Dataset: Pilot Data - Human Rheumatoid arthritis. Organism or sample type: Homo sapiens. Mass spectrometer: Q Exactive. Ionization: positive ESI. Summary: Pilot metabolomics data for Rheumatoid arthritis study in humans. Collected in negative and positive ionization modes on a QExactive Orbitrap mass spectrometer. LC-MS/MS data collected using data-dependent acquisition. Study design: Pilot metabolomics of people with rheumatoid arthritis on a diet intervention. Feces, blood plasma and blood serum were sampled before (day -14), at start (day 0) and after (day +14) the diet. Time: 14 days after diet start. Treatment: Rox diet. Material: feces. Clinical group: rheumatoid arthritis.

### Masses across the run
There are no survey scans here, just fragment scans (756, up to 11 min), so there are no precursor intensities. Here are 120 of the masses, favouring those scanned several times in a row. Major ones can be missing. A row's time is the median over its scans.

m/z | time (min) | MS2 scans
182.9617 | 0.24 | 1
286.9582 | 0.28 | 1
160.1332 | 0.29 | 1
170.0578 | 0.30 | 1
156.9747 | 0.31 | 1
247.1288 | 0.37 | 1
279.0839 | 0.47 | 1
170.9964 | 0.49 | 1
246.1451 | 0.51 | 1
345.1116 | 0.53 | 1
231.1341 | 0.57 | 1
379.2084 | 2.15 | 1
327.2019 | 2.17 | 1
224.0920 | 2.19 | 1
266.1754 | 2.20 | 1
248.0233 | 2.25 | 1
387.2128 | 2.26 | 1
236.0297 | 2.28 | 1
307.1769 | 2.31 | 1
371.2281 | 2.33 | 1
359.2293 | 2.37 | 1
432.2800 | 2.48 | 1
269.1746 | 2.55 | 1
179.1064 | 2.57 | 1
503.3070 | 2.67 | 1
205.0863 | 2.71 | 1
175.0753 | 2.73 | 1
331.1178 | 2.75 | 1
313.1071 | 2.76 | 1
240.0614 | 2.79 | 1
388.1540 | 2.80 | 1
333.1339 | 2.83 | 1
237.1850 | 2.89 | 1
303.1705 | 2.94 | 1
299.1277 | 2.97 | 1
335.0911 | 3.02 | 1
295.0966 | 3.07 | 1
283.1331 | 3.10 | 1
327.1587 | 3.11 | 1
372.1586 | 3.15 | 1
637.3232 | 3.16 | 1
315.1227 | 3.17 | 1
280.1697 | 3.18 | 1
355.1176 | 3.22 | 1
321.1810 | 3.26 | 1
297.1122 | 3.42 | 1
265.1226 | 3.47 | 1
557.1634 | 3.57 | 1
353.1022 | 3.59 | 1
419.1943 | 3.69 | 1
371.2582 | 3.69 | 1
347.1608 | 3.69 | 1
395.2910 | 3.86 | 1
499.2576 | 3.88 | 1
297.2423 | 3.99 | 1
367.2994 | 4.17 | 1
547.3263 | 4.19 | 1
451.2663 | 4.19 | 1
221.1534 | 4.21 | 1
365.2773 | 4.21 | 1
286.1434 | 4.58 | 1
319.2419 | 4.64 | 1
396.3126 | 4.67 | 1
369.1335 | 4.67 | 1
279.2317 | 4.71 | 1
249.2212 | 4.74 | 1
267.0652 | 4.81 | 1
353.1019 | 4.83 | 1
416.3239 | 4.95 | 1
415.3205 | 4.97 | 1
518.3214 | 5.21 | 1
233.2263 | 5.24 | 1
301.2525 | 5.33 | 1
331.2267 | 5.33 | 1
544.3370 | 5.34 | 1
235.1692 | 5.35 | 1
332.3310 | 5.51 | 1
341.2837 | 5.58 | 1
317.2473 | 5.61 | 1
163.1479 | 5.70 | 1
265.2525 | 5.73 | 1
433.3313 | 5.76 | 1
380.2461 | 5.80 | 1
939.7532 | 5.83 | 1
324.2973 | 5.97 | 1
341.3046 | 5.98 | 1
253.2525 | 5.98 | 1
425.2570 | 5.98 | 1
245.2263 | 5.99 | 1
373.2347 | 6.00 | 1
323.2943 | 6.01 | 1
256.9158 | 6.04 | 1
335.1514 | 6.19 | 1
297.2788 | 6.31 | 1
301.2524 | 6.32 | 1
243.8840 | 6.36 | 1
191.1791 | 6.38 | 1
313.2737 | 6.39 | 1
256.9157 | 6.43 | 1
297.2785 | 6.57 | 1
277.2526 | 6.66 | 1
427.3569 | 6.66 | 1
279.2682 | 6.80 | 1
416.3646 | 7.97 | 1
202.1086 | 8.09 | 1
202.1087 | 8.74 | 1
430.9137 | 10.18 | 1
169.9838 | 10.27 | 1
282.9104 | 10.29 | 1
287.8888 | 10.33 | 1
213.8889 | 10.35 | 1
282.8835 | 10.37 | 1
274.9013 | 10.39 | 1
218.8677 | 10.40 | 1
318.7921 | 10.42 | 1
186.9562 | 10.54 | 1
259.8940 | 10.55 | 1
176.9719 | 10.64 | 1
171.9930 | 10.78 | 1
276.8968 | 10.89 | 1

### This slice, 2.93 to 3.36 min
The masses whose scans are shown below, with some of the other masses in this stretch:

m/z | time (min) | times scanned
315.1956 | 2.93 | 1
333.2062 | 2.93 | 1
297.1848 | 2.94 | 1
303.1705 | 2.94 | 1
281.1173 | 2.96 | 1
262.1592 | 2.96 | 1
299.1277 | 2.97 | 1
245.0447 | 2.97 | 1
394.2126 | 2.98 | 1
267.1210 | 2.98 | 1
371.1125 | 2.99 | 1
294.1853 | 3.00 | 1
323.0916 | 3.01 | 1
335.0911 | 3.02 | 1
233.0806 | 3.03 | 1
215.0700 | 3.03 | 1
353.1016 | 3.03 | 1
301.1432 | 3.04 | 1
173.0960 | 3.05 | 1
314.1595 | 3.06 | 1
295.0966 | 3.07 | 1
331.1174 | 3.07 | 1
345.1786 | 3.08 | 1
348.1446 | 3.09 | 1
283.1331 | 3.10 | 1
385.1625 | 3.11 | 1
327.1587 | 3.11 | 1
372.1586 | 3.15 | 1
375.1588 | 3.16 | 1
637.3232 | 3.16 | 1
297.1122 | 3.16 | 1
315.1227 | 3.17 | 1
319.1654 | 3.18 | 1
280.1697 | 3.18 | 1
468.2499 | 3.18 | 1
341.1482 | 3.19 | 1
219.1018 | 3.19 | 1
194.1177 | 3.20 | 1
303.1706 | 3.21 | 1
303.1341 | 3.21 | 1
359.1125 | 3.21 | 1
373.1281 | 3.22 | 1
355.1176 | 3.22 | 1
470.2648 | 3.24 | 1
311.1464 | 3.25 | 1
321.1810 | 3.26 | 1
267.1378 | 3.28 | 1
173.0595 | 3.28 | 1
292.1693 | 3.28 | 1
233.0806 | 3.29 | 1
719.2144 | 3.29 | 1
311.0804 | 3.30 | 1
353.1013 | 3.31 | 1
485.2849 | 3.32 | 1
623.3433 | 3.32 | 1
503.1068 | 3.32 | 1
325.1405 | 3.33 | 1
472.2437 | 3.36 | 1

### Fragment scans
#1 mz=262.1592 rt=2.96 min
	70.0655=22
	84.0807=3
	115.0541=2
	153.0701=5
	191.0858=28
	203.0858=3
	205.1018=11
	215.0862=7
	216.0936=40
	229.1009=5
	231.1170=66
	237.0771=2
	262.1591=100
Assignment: Fragments: 231.1170 C18H15+, 205.1018 C16H13+, 191.0858 C15H11+, 153.0701 C12H9+, 84.0807 C5H10N+, 70.0655 C4H8N+. [M+H]+ of C19H19N; a weak lead is Norcyclobenzaprine, CNCCC=C1c2ccccc2C=Cc2ccccc21 or something close to it. (p = 0.67). Likely class: Dibenzocycloheptenes.
Candidates for C19H19N [M+H]+, with the chance of each: Norcyclobenzaprine, CNCCC=C1c2ccccc2C=Cc2ccccc21 48%; CNCCC=C1C=c2ccccc2=Cc2ccccc21 10%; CNCC=CC12CC(c3ccccc31)c1ccccc12 6%; other 36%

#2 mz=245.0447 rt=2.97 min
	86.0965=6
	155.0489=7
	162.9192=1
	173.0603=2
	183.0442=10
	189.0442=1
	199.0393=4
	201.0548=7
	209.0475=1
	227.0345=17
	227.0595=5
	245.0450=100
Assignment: Neutral losses: H2O to 227.0345, CO2 to 201.0548, CH2O2 to 199.0393.

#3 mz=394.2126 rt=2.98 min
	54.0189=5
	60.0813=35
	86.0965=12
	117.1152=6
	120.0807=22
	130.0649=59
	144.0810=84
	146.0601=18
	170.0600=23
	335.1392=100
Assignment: C23H28N3O3+; most likely C23H28N3O3 as [M]+. No structure assigned. (p = 0.91). Likely class: Carboxylic acids and derivatives.
Candidates for C23H28N3O3 [M]+, with the chance of each: C[N+](C)(C)C(Cc1c[nH]c2ccccc12)C(=O)NC(Cc1ccccc1)C(=O)O (in silico) 21%; other 79%

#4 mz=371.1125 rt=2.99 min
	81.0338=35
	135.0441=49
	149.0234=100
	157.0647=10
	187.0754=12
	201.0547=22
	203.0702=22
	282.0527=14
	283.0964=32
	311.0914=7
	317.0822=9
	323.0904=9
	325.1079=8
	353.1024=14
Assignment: The ion is C20H19O7+. (p = 1.00) Likely class: Furanoid lignans.

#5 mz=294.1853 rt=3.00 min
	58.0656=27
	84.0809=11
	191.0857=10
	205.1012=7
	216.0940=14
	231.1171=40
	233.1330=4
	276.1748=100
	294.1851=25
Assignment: Likely E-10-Hydroxyamitriptyline, CN(C)CCC=C1c2ccccc2CC(O)c2ccccc21 (C20H23NO, [M+H]+). (p = 0.72). Likely class: Dibenzocycloheptenes.
Candidates for C20H23NO [M+H]+, with the chance of each: E-10-Hydroxyamitriptyline, CN(C)CCC=C1c2ccccc2CC(O)c2ccccc21 72%; CN(C)CCCC1(O)c2ccccc2C=Cc2ccccc21 5%; other 23%

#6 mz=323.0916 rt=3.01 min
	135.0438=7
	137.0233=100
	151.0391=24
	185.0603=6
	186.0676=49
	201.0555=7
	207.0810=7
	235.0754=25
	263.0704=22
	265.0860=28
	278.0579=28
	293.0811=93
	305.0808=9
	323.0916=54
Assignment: The ion is C19H15O5+. (p = 0.99)

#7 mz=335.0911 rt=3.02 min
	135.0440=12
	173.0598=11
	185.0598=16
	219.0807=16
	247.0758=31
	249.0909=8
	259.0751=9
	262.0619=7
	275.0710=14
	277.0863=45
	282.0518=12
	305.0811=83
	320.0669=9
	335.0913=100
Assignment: Fragments: 305.0811 C19H13O4+, 277.0863 C18H13O3+, 247.0758 C17H11O2+, 185.0598 C12H9O2+. The ion is C20H15O5+. (p = 0.99)

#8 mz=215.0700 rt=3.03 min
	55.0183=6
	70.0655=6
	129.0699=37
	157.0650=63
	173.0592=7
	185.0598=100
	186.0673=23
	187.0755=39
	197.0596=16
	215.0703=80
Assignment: The ion is C13H11O3+. (p = 1.00)

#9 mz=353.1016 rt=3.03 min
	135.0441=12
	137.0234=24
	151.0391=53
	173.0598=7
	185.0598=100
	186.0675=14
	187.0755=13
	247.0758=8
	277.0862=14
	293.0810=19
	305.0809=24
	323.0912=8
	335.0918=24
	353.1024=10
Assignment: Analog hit: Sesamin | c1cc2c(cc1C1OCC3C(c4ccc5c(c4)OCO5)OCC13)OCO2 | [M+H-H2O]+ | delta +15.9949 | +O. That gives C20H17O6+. The scaffold is a hypothesis.

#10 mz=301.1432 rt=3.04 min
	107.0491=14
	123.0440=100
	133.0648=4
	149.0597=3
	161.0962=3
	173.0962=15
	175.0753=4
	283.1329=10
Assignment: Assigned product ions: 173.0962 C12H13O+, 123.0440 C7H7O2+, 107.0491 C7H7O+. Level 3: related to the [M+H-H2O]+ ion of Enterodiol, OCC(Cc1cccc(O)c1)C(CO)Cc1cccc(O)c1, with +O (+15.9949 Da). Ion formula C18H21O4+. Reads as an extra oxygen (hydroxylated or oxidized form). The scaffold is a hypothesis.

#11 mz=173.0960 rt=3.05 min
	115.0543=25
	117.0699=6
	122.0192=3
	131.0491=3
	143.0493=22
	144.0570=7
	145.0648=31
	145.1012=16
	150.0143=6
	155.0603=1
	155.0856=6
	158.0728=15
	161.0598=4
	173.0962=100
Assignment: Fragment formulas: 145.0648 C10H9O+, 143.0493 C10H7O+, 115.0543 C9H7+. The ion is C12H13O+. (p = 1.00)

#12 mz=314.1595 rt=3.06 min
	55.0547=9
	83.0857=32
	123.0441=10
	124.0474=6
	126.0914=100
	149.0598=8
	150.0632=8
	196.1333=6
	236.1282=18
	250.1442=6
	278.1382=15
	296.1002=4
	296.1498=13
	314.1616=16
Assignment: Assigned product ions: 296.1498 C15H22NO5+, 278.1382 C15H20NO4+, 236.1282 C13H18NO3+, 126.0914 C7H12NO+, 123.0441 C7H7O2+, 83.0857 C6H11+. The ion is C15H24NO6+. (p = 0.97) Likely class: Carboxylic acids and derivatives.

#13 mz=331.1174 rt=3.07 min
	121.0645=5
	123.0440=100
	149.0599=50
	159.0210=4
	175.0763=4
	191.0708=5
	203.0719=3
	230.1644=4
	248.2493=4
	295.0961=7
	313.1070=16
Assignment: Peaks explained: 313.1070 C18H17O5+, 295.0961 C18H15O4+, 191.0708 C11H11O3+, 149.0599 C9H9O2+, 123.0440 C7H7O2+, 121.0645 C8H9O+. Tentatively 3,4-bis[(3,4-dihydroxyphenyl)methyl]oxolan-2-one, O=C1OCC(Cc2ccc(O)c(O)c2)C1Cc1ccc(O)c(O)c1 (C18H18O6, [M+H]+). (p = 0.52). Likely class: Furanoid lignans.
Candidates for C18H18O6 [M+H]+, with the chance of each: 3,4-bis[(3,4-dihydroxyphenyl)methyl]oxolan-2-one, O=C1OCC(Cc2ccc(O)c(O)c2)C1Cc1ccc(O)c(O)c1 52%; 4,4-bis[(3,4-dihydroxyphenyl)methyl]oxolan-2-one, O=C1CC(Cc2ccc(O)c(O)c2)(Cc2ccc(O)c(O)c2)CO1 6%; other 42%

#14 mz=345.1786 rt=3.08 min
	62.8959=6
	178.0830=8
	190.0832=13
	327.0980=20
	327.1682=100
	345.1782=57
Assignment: Tentative composition C17H26N2NaO4+. (p = 0.77)

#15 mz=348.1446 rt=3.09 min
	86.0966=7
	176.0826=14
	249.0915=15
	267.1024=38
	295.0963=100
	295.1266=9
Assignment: Assigned ions: 295.0963 C18H15O4+, 267.1024 C17H15O3+. C18H22NO6+; most likely C18H18O6 as [M+NH4]+. No structure assigned. (p = 0.95)

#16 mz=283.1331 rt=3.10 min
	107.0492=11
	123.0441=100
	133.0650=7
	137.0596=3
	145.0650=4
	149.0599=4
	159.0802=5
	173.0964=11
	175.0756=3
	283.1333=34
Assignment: The ion is C18H19O3+. (p = 1.00)

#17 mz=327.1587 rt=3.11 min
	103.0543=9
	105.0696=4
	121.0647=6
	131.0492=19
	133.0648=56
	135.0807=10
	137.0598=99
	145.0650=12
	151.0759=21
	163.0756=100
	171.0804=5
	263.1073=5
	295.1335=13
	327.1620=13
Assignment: Assigned product ions: 163.0756 C10H11O2+, 137.0598 C8H9O2+. The ion is C20H23O4+. (p = 1.00)

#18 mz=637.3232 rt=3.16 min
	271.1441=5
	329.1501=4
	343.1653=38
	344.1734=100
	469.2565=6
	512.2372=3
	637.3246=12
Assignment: Tentative composition C34H45N4O8+. Another ion of the same compound would help confirm this. (p = 0.59)

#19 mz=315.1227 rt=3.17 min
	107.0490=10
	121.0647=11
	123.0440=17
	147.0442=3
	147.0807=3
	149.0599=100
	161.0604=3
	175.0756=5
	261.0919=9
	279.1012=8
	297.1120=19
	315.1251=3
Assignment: Assigned ions: 297.1120 C18H17O4+, 149.0599 C9H9O2+, 123.0440 C7H7O2+. C18H19O5+; most likely C18H18O5 as [M+H]+. No structure assigned. (p = 0.98). Likely class: Furanoid lignans.
Candidates for C18H18O5 [M+H]+, with the chance of each: 4-Hydroxyenterolactone, O=C1OCC(Cc2cccc(O)c2)C1Cc1ccc(O)c(O)c1 23%; 4'-Hydroxyenterolactone, O=C1OCC(Cc2ccc(O)c(O)c2)C1Cc1cccc(O)c1 20%; 5-Hydroxyenterolactone, O=C1OCC(Cc2cccc(O)c2)C1Cc1cc(O)cc(O)c1 6%; 2'-Hydroxyenterolactone, O=C1OCC(Cc2cccc(O)c2O)C1Cc1cccc(O)c1 5%; other 46%

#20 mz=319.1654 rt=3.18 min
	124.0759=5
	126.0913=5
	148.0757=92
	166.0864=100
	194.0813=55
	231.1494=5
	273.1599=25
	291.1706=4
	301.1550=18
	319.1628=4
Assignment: C17H23N2O4+; most likely C17H22N2O4 as [M+H]+. No structure assigned. (p = 0.95)

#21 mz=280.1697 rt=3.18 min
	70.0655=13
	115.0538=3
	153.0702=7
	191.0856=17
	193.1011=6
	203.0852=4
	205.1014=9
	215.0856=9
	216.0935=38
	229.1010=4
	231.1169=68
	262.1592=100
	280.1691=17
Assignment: Likely E-10-Hydroxynortriptyline, CNCCC=C1c2ccccc2CC(O)c2ccccc21 (C19H21NO, [M+H]+). (p = 0.76). Likely class: Dibenzocycloheptenes.
Candidates for C19H21NO [M+H]+, with the chance of each: E-10-Hydroxynortriptyline, CNCCC=C1c2ccccc2CC(O)c2ccccc21 76%; other 24%

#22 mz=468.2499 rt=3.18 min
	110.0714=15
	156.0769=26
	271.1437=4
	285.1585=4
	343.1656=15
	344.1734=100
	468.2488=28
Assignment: Tentative composition C26H34N3O5+. This scan alone may not settle the call. (p = 0.68)

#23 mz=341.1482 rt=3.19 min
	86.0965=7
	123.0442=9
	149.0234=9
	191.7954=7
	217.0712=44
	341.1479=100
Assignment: Comes out with scan 20, and together they fit one molecule, C17H22N2O4, as [M+H]+ there and [M+Na]+ here. That would make the ion C17H22N2NaO4+.

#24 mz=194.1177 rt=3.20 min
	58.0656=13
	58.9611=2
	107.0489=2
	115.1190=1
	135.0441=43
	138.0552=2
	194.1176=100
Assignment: Fragment formulas: 135.0441 C8H7O2+, 107.0489 C7H7O+, 58.0656 C3H8N+. Tentatively (4-carboxyphenyl)methyl-trimethylazanium, C[N+](C)(C)Cc1ccc(C(=O)O)cc1 (C11H16NO2, [M]+). (p = 0.57).
Candidates for C11H16NO2 [M]+, with the chance of each: (4-carboxyphenyl)methyl-trimethylazanium, C[N+](C)(C)Cc1ccc(C(=O)O)cc1 57%; (3-carboxyphenyl)methyl-trimethylazanium, C[N+](C)(C)Cc1cccc(C(=O)O)c1 6%; other 37%

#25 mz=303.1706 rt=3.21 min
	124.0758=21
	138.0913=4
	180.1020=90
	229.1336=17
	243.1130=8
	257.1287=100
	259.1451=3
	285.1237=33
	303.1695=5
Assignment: Tentative composition C17H23N2O3+. (p = 0.75)

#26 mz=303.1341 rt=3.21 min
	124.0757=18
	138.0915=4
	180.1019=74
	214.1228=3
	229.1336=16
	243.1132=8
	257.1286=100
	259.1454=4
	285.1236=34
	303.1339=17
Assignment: Fragment formulas: 285.1236 C16H17N2O3+, 257.1286 C15H17N2O2+, 180.1019 C10H14NO2+, 124.0757 C7H10NO+. C16H19N2O4+; most likely C16H18N2O4 as [M+H]+. No structure assigned. (p = 0.93).
Candidates for C16H18N2O4 [M+H]+, with the chance of each: C=CC1=C(C)C(=CC2=C(C)C(CCC(=O)O)C(=O)N2)NC1=O 17%; other 83%

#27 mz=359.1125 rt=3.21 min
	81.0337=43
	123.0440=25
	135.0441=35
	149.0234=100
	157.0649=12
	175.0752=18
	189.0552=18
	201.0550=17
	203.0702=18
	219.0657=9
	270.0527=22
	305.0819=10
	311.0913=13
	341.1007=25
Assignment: The ion is C19H19O7+. (p = 0.99)

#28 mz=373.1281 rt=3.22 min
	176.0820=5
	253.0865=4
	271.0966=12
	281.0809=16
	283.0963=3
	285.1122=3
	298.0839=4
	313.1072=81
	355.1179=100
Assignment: Fragments: 355.1179 C20H19O6+, 313.1072 C18H17O5+, 281.0809 C17H13O4+. C20H21O7+; most likely C20H20O7 as [M+H]+. No structure assigned. (p = 0.88)

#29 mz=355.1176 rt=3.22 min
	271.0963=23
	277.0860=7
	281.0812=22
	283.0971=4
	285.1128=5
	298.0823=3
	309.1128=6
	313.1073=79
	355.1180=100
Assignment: Comes out with scan 28, and together they fit one molecule, C20H20O7, as [M+H]+ there and [M+H-H2O]+ here. So this ion is probably C20H19O6+.
Candidates for C20H18O6 [M+H]+, with the chance of each: Triacetyl resveratrol, CC(=O)Oc1ccc(C=Cc2cc(OC(C)=O)cc(OC(C)=O)c2)cc1 11%; COc1cc(C=CC=O)cc(-c2cc(C=CC=O)cc(OC)c2O)c1O 7%; COc1cc(-c2oc3c(OC)cc(C=CCO)cc3c2C=O)ccc1O 4%; other 78%

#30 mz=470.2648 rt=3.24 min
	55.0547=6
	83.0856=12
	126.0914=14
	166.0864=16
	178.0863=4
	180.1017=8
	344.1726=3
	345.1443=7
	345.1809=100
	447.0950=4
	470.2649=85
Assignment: Tentative composition C26H36N3O5+. Possibly formed in the source. (p = 0.82)

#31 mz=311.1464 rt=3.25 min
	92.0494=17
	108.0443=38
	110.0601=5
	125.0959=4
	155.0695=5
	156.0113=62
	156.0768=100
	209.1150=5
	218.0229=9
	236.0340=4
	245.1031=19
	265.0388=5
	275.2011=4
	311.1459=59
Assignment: Possibly a dimer of the ion at 156.0768. By mass alone: 156.0768 C6H10N3O2+, 108.0443 C6H6NO+, 92.0494 C6H6N+.

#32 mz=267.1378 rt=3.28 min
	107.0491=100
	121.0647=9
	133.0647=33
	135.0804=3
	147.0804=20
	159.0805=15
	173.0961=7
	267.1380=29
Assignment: Fragment formulas: 147.0804 C10H11O+, 133.0647 C9H9O+, 107.0491 C7H7O+. The ion is C18H19O2+. (p = 1.00)

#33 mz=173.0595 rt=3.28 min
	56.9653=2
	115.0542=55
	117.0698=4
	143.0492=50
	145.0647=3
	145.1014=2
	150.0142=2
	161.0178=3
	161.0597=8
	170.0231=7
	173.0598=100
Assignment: The ion is C11H9O2+. (p = 1.00)

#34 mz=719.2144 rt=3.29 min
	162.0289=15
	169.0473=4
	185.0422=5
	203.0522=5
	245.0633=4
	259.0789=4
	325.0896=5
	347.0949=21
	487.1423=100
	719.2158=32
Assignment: Fragments: 487.1423 C19H28NaO13+, 347.0949 C12H20NaO10+. Tentative composition C32H40NaO17+. (p = 0.81)

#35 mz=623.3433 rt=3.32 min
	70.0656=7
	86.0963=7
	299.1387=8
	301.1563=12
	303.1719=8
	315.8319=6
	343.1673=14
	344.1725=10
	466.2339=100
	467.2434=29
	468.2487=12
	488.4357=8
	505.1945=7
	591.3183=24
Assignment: Tentative composition C34H47N4O7+. (p = 0.66)

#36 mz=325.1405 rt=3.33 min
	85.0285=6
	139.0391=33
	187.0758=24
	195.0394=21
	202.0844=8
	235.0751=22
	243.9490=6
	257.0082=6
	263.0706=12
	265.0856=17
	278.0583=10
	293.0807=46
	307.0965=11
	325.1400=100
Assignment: By mass alone: 139.0391 C7H7O3+, 85.0285 C4H5O2+.

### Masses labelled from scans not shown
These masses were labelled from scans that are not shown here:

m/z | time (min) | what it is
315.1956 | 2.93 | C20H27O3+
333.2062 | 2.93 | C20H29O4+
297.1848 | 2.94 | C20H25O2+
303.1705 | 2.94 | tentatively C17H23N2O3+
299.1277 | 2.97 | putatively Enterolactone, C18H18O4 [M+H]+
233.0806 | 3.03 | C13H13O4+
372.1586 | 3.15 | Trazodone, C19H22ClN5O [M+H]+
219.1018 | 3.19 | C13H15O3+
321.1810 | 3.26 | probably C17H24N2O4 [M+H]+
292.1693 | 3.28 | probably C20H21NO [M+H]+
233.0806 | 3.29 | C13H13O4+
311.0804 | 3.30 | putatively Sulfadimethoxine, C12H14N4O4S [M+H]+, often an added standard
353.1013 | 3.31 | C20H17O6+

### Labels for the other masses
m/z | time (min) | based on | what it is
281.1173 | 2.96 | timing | probably [M+H-H2O]+ of the molecule that gives 299.1277 (putatively Enterolactone)
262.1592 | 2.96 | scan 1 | tentatively Norcyclobenzaprine or an isomer, C19H19N [M+H]+
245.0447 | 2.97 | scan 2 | unknown
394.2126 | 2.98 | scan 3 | probably C23H28N3O3 [M]+
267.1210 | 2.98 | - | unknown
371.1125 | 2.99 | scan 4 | C20H19O7+
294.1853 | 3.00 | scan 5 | likely E-10-Hydroxyamitriptyline, C20H23NO [M+H]+
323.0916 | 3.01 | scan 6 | C19H15O5+
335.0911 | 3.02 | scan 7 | C20H15O5+
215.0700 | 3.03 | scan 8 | C13H11O3+
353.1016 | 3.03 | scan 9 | C20H17O6+
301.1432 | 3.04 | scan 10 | C18H21O4+
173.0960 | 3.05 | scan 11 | C12H13O+
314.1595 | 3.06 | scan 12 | C15H24NO6+
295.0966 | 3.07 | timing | probably [M+H-2H2O]+ of the molecule that gives 348.1446 (C18H18O6)
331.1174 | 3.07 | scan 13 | tentatively 3,4-bis[(3,4-dihydroxyphenyl)methyl]oxolan-2-one, C18H18O6 [M+H]+
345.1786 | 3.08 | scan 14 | tentatively C17H26N2NaO4+
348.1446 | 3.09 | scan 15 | probably C18H18O6 [M+NH4]+
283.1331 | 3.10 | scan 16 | C18H19O3+
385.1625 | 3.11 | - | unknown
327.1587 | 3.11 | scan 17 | C20H23O4+
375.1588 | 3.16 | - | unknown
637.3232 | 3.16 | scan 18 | tentatively C34H45N4O8+
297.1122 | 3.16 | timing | probably [M+H-H2O]+ of the molecule that gives 315.1227 (C18H18O5)
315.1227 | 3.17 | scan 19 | probably C18H18O5 [M+H]+
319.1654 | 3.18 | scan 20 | probably C17H22N2O4 [M+H]+
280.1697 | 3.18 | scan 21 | likely E-10-Hydroxynortriptyline, C19H21NO [M+H]+
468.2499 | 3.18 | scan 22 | tentatively C26H34N3O5+
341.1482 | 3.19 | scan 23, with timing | probably [M+Na]+ of the molecule that gives 319.1654 (C17H22N2O4)
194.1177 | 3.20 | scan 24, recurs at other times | tentatively (4-carboxyphenyl)methyl-trimethylazanium, C11H16NO2 [M]+, usually a lab contaminant (perhaps background, or a peak's tail)
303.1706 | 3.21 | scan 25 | tentatively C17H23N2O3+
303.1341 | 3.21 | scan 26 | probably C16H18N2O4 [M+H]+
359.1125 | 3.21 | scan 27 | C19H19O7+
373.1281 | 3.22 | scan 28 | probably C20H20O7 [M+H]+
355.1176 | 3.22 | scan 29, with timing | probably [M+H-H2O]+ of the molecule that gives 373.1281 (C20H20O7)
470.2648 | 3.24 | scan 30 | tentatively C26H36N3O5+
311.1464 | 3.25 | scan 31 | unknown
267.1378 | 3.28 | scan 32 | C18H19O2+
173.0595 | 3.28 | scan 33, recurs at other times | C11H9O2+ (perhaps background, or a peak's tail)
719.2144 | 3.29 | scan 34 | tentatively C32H40NaO17+
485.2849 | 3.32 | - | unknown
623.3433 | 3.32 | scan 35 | tentatively C34H47N4O7+
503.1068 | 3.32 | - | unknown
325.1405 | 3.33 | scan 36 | unknown
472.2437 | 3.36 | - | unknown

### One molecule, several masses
- At 2.97 min, 2 masses probably come from one molecule, putatively Enterolactone (C18H18O4): 299.1277 [M+H]+ and 281.1173 [M+H-H2O]+.
- At 3.09 min, 2 masses probably come from one molecule, C18H18O6: 348.1446 [M+NH4]+ and 295.0966 [M+H-2H2O]+.
- At 3.17 min, 2 masses probably come from one molecule, C18H18O5: 315.1227 [M+H]+ and 297.1122 [M+H-H2O]+.
- At 3.18 min, 2 masses probably come from one molecule, C17H22N2O4: 319.1654 [M+H]+ and 341.1482 [M+Na]+.
- At 3.22 min, 2 masses probably come from one molecule, C20H20O7: 373.1281 [M+H]+ and 355.1176 [M+H-H2O]+.